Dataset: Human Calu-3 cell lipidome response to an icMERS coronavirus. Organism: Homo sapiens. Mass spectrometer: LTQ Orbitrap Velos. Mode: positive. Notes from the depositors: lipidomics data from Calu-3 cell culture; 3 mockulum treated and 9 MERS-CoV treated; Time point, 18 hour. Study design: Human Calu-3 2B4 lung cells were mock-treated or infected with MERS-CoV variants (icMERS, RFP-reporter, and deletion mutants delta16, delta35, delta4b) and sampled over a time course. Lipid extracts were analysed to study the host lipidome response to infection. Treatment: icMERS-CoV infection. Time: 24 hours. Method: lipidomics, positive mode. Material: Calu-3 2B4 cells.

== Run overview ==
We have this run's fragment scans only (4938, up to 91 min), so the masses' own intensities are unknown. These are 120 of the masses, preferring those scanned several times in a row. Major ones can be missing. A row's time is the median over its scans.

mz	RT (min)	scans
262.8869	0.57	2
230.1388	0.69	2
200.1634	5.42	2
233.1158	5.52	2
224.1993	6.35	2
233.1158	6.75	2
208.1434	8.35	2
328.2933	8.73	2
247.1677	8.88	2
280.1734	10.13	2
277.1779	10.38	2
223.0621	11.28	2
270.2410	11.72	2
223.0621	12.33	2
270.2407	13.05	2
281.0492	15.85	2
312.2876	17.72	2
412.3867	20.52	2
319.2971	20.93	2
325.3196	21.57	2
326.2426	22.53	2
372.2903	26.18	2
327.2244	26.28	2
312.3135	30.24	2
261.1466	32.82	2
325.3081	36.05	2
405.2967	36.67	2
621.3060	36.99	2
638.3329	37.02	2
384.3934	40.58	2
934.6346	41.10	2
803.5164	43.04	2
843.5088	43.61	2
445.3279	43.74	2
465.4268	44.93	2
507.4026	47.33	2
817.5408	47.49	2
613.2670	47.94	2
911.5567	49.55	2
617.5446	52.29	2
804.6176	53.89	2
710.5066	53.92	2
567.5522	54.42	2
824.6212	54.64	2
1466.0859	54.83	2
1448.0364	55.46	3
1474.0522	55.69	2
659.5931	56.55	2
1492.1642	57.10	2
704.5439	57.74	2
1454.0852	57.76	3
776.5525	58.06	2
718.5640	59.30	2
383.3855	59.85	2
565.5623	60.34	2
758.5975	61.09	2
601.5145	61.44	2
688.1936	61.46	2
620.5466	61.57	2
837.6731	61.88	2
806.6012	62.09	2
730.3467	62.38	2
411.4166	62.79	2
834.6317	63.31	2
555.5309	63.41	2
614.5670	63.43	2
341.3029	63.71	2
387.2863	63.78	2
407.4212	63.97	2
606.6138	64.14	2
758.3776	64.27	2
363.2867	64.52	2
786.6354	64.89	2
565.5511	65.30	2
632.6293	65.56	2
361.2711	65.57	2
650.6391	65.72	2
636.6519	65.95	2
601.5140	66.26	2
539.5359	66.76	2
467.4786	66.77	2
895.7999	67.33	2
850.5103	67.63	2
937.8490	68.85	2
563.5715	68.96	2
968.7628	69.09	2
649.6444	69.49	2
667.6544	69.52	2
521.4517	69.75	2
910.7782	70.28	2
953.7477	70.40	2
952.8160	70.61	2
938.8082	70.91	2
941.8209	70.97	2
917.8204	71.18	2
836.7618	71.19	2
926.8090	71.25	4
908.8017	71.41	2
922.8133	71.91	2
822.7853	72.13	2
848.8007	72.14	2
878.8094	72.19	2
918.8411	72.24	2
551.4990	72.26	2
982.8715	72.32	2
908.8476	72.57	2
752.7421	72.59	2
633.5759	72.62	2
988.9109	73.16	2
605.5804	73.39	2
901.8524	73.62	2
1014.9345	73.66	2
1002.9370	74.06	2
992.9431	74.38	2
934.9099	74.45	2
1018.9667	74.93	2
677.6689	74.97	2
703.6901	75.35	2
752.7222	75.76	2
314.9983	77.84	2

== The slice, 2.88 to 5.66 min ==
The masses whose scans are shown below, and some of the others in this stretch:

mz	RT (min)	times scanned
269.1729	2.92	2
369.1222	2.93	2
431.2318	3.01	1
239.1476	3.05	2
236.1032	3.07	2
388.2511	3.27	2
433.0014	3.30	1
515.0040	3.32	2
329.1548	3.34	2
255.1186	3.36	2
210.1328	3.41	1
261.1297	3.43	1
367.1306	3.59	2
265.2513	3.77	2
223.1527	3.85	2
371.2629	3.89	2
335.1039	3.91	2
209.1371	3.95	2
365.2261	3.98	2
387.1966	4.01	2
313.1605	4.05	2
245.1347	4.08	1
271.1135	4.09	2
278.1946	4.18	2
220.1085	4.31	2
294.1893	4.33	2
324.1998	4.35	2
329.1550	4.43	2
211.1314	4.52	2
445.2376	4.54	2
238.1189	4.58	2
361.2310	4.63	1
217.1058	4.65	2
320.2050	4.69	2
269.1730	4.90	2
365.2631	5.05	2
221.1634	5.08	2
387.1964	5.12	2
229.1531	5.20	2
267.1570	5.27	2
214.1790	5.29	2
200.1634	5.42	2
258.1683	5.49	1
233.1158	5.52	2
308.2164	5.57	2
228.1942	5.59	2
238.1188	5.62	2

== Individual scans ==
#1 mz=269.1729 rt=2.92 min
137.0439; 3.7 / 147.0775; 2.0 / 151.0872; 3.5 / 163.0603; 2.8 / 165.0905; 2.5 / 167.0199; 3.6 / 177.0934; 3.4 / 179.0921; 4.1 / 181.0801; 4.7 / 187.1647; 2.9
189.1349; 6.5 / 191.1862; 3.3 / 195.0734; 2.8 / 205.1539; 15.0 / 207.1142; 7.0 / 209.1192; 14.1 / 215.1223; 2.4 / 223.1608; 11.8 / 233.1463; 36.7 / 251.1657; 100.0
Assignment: Ion formula C15H25O4+; adduct and structure open. A better scan would help confirm this.

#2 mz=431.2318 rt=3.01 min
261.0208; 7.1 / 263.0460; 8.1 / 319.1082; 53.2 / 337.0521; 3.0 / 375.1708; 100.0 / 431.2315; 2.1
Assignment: Precursor loses C4H8 to 375.1708. Formula candidates: C25H36O4P+ 0.13.

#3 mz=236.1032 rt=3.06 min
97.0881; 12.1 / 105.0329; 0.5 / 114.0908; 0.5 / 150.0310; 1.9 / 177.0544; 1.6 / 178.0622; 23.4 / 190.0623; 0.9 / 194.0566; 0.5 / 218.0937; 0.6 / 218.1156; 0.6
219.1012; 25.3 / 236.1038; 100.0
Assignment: Formula candidates: C14H15NNaO+ 0.13.

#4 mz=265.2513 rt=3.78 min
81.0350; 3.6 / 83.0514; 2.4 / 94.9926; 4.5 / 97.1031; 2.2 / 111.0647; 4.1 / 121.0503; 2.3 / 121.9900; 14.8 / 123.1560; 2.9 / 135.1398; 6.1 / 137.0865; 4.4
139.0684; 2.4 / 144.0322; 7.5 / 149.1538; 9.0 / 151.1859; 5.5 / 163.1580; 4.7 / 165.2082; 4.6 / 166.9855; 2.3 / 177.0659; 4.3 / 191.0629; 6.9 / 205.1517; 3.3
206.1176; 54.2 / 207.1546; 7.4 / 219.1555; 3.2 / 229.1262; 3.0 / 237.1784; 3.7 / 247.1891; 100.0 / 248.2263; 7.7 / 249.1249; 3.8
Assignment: Ion formula probably C18H33O+. A better scan would help confirm this. Some main peaks are unassigned, so the spectrum may be mixed.

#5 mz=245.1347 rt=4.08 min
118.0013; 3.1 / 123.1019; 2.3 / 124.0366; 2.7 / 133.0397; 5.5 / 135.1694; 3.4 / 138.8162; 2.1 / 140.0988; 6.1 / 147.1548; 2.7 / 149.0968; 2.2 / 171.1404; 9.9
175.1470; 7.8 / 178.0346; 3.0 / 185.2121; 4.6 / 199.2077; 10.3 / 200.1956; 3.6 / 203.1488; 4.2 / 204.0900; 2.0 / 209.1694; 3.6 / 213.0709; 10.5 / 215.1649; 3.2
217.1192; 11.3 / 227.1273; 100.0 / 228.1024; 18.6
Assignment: Ion formula probably C10H22NaO5+. Another ion of the same compound would help confirm this.

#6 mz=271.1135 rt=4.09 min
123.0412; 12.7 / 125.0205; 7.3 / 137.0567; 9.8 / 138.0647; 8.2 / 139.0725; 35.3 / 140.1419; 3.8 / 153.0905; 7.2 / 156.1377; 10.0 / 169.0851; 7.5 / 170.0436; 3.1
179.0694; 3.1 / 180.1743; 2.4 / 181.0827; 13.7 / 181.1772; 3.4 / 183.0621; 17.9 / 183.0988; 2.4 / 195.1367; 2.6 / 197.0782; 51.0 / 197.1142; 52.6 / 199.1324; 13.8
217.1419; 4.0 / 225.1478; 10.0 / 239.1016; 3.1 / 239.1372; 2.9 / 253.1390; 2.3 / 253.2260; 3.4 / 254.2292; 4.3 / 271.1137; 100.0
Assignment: Ion formula probably C11H20NaO6+. This spectrum alone may not be enough to confirm it.
Peaks: 271.1137 = C11H20NaO6+ (precursor) | 197.1142 = C9H18NaO3+ | 197.0782 = C8H14NaO4+ | 183.0988 = C8H16NaO3+ | 183.0621 = C7H12NaO4+ | 181.0827 = C8H14NaO3+ | 179.0694 = C10H11O3+ | 169.0851 = C9H13O3+ | 153.0905 = C9H13O2+ | 139.0725 = C6H12NaO2+ | 137.0567 = C6H10NaO2+ | 125.0205 = C4H6NaO3+ | 123.0412 = C5H8NaO2+

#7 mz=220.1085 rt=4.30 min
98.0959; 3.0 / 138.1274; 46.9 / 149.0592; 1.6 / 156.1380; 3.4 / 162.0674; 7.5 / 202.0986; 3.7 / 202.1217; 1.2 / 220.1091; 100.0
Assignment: Low-mass fragments fit 156.1380 C9H18NO+, 138.1274 C9H16N+, 98.0959 C6H12N+. Formula candidates: C10H19ClNO2+ 0.14.

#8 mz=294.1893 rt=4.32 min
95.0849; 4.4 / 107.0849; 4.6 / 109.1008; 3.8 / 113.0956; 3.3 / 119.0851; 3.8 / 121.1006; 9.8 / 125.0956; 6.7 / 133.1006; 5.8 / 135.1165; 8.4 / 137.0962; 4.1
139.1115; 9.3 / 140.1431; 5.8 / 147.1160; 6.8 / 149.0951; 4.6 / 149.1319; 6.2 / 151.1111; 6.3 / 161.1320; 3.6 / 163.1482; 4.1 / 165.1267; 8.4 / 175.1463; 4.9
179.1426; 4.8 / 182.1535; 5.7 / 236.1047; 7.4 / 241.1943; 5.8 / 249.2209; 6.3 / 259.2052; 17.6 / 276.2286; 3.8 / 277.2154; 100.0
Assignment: Ion formula probably C13H28NO6+. Another ion of the same compound would help confirm this.

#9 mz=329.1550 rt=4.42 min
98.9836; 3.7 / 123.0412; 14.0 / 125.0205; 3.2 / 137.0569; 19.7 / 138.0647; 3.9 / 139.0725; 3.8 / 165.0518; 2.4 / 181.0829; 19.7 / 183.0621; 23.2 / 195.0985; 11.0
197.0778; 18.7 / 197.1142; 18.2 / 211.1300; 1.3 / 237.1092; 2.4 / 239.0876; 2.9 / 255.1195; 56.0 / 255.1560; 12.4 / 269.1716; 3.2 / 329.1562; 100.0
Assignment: Precursor loses C2H2O3 to 255.1560, C5H8O4 to 197.1142. Formula candidates: C14H26NaO7+ 0.19.

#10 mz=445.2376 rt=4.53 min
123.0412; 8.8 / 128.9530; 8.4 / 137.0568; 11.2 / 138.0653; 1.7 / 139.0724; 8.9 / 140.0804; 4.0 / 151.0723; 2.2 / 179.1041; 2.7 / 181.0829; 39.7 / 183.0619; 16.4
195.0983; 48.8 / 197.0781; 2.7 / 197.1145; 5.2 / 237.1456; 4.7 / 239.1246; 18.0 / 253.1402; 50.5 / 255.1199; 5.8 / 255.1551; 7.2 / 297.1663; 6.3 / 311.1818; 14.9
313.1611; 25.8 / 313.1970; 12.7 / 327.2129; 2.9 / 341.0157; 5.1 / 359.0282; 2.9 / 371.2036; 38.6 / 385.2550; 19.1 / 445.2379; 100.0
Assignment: Ion formula probably C20H38NaO9+.
Peaks: 445.2379 = C20H38NaO9+ (precursor) | 327.2129 = C16H32NaO5+ | 313.1970 = C15H30NaO5+ | 313.1611 = C14H26NaO6+ | 311.1818 = C15H28NaO5+ | 297.1663 = C14H26NaO5+ | 255.1551 = C12H24NaO4+ | 255.1199 = C11H20NaO5+ | 253.1402 = C12H22NaO4+ | 239.1246 = C11H20NaO4+ | 237.1456 = C12H22NaO3+ | 197.1145 = C9H18NaO3+ | 197.0781 = C8H14NaO4+ | 195.0983 = C9H16NaO3+ | 183.0619 = C7H12NaO4+ | 181.0829 = C8H14NaO3+ | 179.1041 = C9H16NaO2+ | 151.0723 = C7H12NaO2+ | 139.0724 = C6H12NaO2+ | 137.0568 = C6H10NaO2+ | 123.0412 = C5H8NaO2+

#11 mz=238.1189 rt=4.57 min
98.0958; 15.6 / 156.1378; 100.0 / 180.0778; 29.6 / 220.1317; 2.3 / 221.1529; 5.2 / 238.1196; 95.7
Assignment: Low-mass fragments fit 156.1378 C9H18NO+, 98.0958 C6H12N+. Formula candidates: C9H21NO4P+ 0.37.

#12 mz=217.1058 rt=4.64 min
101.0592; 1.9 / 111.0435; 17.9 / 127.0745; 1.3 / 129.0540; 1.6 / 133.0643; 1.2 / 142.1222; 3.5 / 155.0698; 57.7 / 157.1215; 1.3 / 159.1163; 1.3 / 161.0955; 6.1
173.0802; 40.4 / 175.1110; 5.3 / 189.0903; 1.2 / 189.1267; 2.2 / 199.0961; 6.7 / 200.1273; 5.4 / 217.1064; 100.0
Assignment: Ion formula probably C10H17O5+. This spectrum alone may not be enough to confirm it.
Ranked candidates: 27% Lactone G (AA-DEG), O=C1CCCCC(=O)OCCOCCO1 as [M+H]+ | 11% bis(2-hydroxyethyl) hexanedioate, O=C(CCCCC(=O)OCCO)OCCO as [M+H-H2O]+ | 62% something else
Peaks: 217.1064 = C10H17O5+ (precursor) | 199.0961 = C10H15O4+ | 173.0802 = C8H13O4+ | 155.0698 = C8H11O3+ | 111.0435 = C6H7O2+

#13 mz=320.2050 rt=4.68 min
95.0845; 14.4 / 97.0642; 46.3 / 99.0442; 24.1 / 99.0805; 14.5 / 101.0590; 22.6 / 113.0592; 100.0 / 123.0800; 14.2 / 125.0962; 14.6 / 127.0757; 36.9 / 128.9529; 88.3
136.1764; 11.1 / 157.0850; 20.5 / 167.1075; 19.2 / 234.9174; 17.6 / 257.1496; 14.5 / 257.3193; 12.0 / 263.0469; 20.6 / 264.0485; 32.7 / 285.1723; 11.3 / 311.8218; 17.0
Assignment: Low-mass fragments fit 125.0962 C8H13O+, 123.0800 C8H11O+, 113.0592 C6H9O2+, 99.0805 C6H11O+, 99.0442 C5H7O2+, 95.0845 C7H11+.

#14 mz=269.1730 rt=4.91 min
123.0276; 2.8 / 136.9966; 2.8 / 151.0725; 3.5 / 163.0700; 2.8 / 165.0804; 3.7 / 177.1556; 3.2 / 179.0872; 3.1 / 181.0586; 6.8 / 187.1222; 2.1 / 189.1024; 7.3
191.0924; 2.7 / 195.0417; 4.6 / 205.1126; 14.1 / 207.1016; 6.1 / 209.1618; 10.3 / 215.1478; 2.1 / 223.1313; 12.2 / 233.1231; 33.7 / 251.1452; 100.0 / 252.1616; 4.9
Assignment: Ion formula C15H25O4+; adduct and structure open. A better scan would help confirm this. Some main peaks are unassigned, so the spectrum may be mixed.

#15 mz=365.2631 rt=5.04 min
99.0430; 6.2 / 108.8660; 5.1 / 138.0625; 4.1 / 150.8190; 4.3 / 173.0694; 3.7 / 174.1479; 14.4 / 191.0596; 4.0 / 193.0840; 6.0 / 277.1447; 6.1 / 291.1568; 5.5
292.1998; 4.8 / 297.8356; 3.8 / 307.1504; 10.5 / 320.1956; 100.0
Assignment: Unknown.

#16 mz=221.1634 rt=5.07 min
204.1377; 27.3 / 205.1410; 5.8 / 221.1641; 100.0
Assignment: Ion formula probably C13H21N2O+. A better scan would help confirm this.
Peaks: 221.1641 = C13H21N2O+ (precursor) | 204.1377 = C13H18NO+

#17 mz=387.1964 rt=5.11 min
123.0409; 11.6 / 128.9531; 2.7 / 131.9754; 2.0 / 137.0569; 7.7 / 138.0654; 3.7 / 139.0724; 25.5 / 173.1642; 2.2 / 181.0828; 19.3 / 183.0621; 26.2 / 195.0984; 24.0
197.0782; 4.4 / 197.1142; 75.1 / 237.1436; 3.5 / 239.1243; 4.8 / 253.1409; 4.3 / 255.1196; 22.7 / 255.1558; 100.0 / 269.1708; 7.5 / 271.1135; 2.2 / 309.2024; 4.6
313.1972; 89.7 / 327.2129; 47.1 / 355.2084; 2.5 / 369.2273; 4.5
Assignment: Ion formula probably C17H32NaO8+. Another ion of the same compound would help confirm this.
Peaks: 313.1972 = C15H30NaO5+ | 309.2024 = C16H30NaO4+ | 269.1708 = C13H26NaO4+ | 255.1558 = C12H24NaO4+ | 255.1196 = C11H20NaO5+ | 253.1409 = C12H22NaO4+ | 239.1243 = C11H20NaO4+ | 197.1142 = C9H18NaO3+ | 197.0782 = C8H14NaO4+ | 195.0984 = C9H16NaO3+ | 183.0621 = C7H12NaO4+ | 181.0828 = C8H14NaO3+ | 139.0724 = C6H12NaO2+ | 137.0569 = C6H10NaO2+ | 123.0409 = C5H8NaO2+

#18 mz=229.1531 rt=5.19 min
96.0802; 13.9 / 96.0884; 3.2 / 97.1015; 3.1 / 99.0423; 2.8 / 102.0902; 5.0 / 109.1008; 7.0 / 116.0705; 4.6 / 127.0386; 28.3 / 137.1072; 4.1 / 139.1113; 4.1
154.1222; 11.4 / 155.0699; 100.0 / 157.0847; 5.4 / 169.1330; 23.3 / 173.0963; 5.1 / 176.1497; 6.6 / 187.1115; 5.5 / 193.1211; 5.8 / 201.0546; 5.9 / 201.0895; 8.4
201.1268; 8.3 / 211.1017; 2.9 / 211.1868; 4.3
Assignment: Ion formula C11H21N2O3+; adduct and structure open. A better scan would help confirm this.
Peaks: 169.1330 = C9H17N2O+ | 157.0847 = C8H13O3+ | 155.0699 = C8H11O3+ | 154.1222 = C9H16NO+ | 139.1113 = C9H15O+ | 137.1072 = C8H13N2+ | 127.0386 = C6H7O3+ | 116.0705 = C5H10NO2+ | 109.1008 = C8H13+ | 102.0902 = C5H12NO+ | 96.0802 = C6H10N+

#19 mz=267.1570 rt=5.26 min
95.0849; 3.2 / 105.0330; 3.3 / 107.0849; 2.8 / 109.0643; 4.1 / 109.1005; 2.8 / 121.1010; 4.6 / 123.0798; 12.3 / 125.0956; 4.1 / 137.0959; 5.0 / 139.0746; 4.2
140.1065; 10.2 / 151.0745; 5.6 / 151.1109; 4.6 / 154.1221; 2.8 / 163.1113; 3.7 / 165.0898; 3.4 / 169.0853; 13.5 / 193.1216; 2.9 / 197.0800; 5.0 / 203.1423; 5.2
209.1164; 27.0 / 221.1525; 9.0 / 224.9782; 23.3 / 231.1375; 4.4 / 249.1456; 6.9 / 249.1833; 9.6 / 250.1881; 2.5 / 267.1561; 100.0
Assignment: Precursor loses 2 H2O to 231.1375, CH2O2 to 221.1525, CH2O2 + H2O to 203.1423, C6H10O4 to 121.1010. Low-mass fragments fit 163.1113 C11H15O+, 137.0959 C9H13O+, 125.0956 C8H13O+, 123.0798 C8H11O+, 121.1010 C9H13+, 109.1005 C8H13+, 109.0643 C7H9O+, 107.0849 C8H11+, 95.0849 C7H11+.

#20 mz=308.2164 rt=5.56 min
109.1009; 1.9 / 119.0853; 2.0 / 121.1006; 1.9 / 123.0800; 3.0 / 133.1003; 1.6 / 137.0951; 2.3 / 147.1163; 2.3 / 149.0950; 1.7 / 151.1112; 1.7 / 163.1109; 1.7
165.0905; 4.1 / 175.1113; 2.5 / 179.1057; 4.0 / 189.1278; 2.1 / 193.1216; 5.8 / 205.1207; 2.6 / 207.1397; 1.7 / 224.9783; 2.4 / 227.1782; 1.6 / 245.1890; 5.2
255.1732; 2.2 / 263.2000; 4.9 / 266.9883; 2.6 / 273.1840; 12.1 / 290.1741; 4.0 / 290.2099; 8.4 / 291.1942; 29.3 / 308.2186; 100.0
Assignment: Low-mass fragments fit 147.1163 C11H15+, 133.1003 C10H13+, 121.1006 C9H13+, 119.0853 C9H11+, 109.1009 C8H13+.

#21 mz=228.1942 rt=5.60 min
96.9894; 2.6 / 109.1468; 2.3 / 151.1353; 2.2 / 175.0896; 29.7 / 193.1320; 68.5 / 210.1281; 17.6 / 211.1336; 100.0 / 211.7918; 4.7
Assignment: Ion formula probably C13H26NO2+. A better scan would help confirm this. Some main peaks are unassigned, so the spectrum may be mixed.

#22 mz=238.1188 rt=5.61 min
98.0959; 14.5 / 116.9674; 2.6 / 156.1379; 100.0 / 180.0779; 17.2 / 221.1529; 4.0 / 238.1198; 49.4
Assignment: Low-mass fragments fit 156.1379 C9H18NO+, 98.0959 C6H12N+. Formula candidates: C9H21NO4P+ 0.28.

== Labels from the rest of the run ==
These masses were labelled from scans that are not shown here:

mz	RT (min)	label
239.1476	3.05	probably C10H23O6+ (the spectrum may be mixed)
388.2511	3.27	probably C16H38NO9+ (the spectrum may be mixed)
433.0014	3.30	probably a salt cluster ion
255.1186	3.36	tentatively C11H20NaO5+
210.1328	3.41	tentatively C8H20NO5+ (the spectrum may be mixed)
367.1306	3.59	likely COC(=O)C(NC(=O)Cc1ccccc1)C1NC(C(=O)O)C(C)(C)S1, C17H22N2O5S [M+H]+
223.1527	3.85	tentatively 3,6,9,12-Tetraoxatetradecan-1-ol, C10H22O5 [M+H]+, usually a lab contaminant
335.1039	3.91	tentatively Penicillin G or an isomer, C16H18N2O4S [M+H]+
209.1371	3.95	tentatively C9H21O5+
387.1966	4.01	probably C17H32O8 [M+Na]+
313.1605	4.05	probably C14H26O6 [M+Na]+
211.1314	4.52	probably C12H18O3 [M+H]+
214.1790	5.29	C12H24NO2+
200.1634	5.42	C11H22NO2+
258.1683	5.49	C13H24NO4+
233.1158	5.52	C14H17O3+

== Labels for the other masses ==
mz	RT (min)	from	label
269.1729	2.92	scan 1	probably C15H25O4+
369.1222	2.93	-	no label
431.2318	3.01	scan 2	no label
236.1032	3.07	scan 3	no label
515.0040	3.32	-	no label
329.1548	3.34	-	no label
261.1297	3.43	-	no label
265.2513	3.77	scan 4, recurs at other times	tentatively C18H33O+ (the spectrum may be mixed) (perhaps background, or a peak's tail)
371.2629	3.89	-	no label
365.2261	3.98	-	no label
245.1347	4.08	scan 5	tentatively C10H22NaO5+
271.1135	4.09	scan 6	tentatively C11H20NaO6+
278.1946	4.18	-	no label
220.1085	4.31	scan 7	no label
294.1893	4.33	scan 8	tentatively C13H28NO6+
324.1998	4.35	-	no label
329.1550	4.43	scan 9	no label
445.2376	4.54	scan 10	tentatively C20H38NaO9+
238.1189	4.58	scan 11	no label
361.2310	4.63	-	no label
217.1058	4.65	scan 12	tentatively C10H17O5+
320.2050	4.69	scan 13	no label
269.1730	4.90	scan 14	probably C15H25O4+ (the spectrum may be mixed)
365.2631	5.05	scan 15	no label
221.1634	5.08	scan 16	tentatively C13H21N2O+
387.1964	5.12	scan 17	tentatively C17H32NaO8+
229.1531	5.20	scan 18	probably C11H21N2O3+
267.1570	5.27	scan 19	no label
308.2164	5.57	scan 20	no label
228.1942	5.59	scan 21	tentatively C13H26NO2+ (the spectrum may be mixed)
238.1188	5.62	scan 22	no label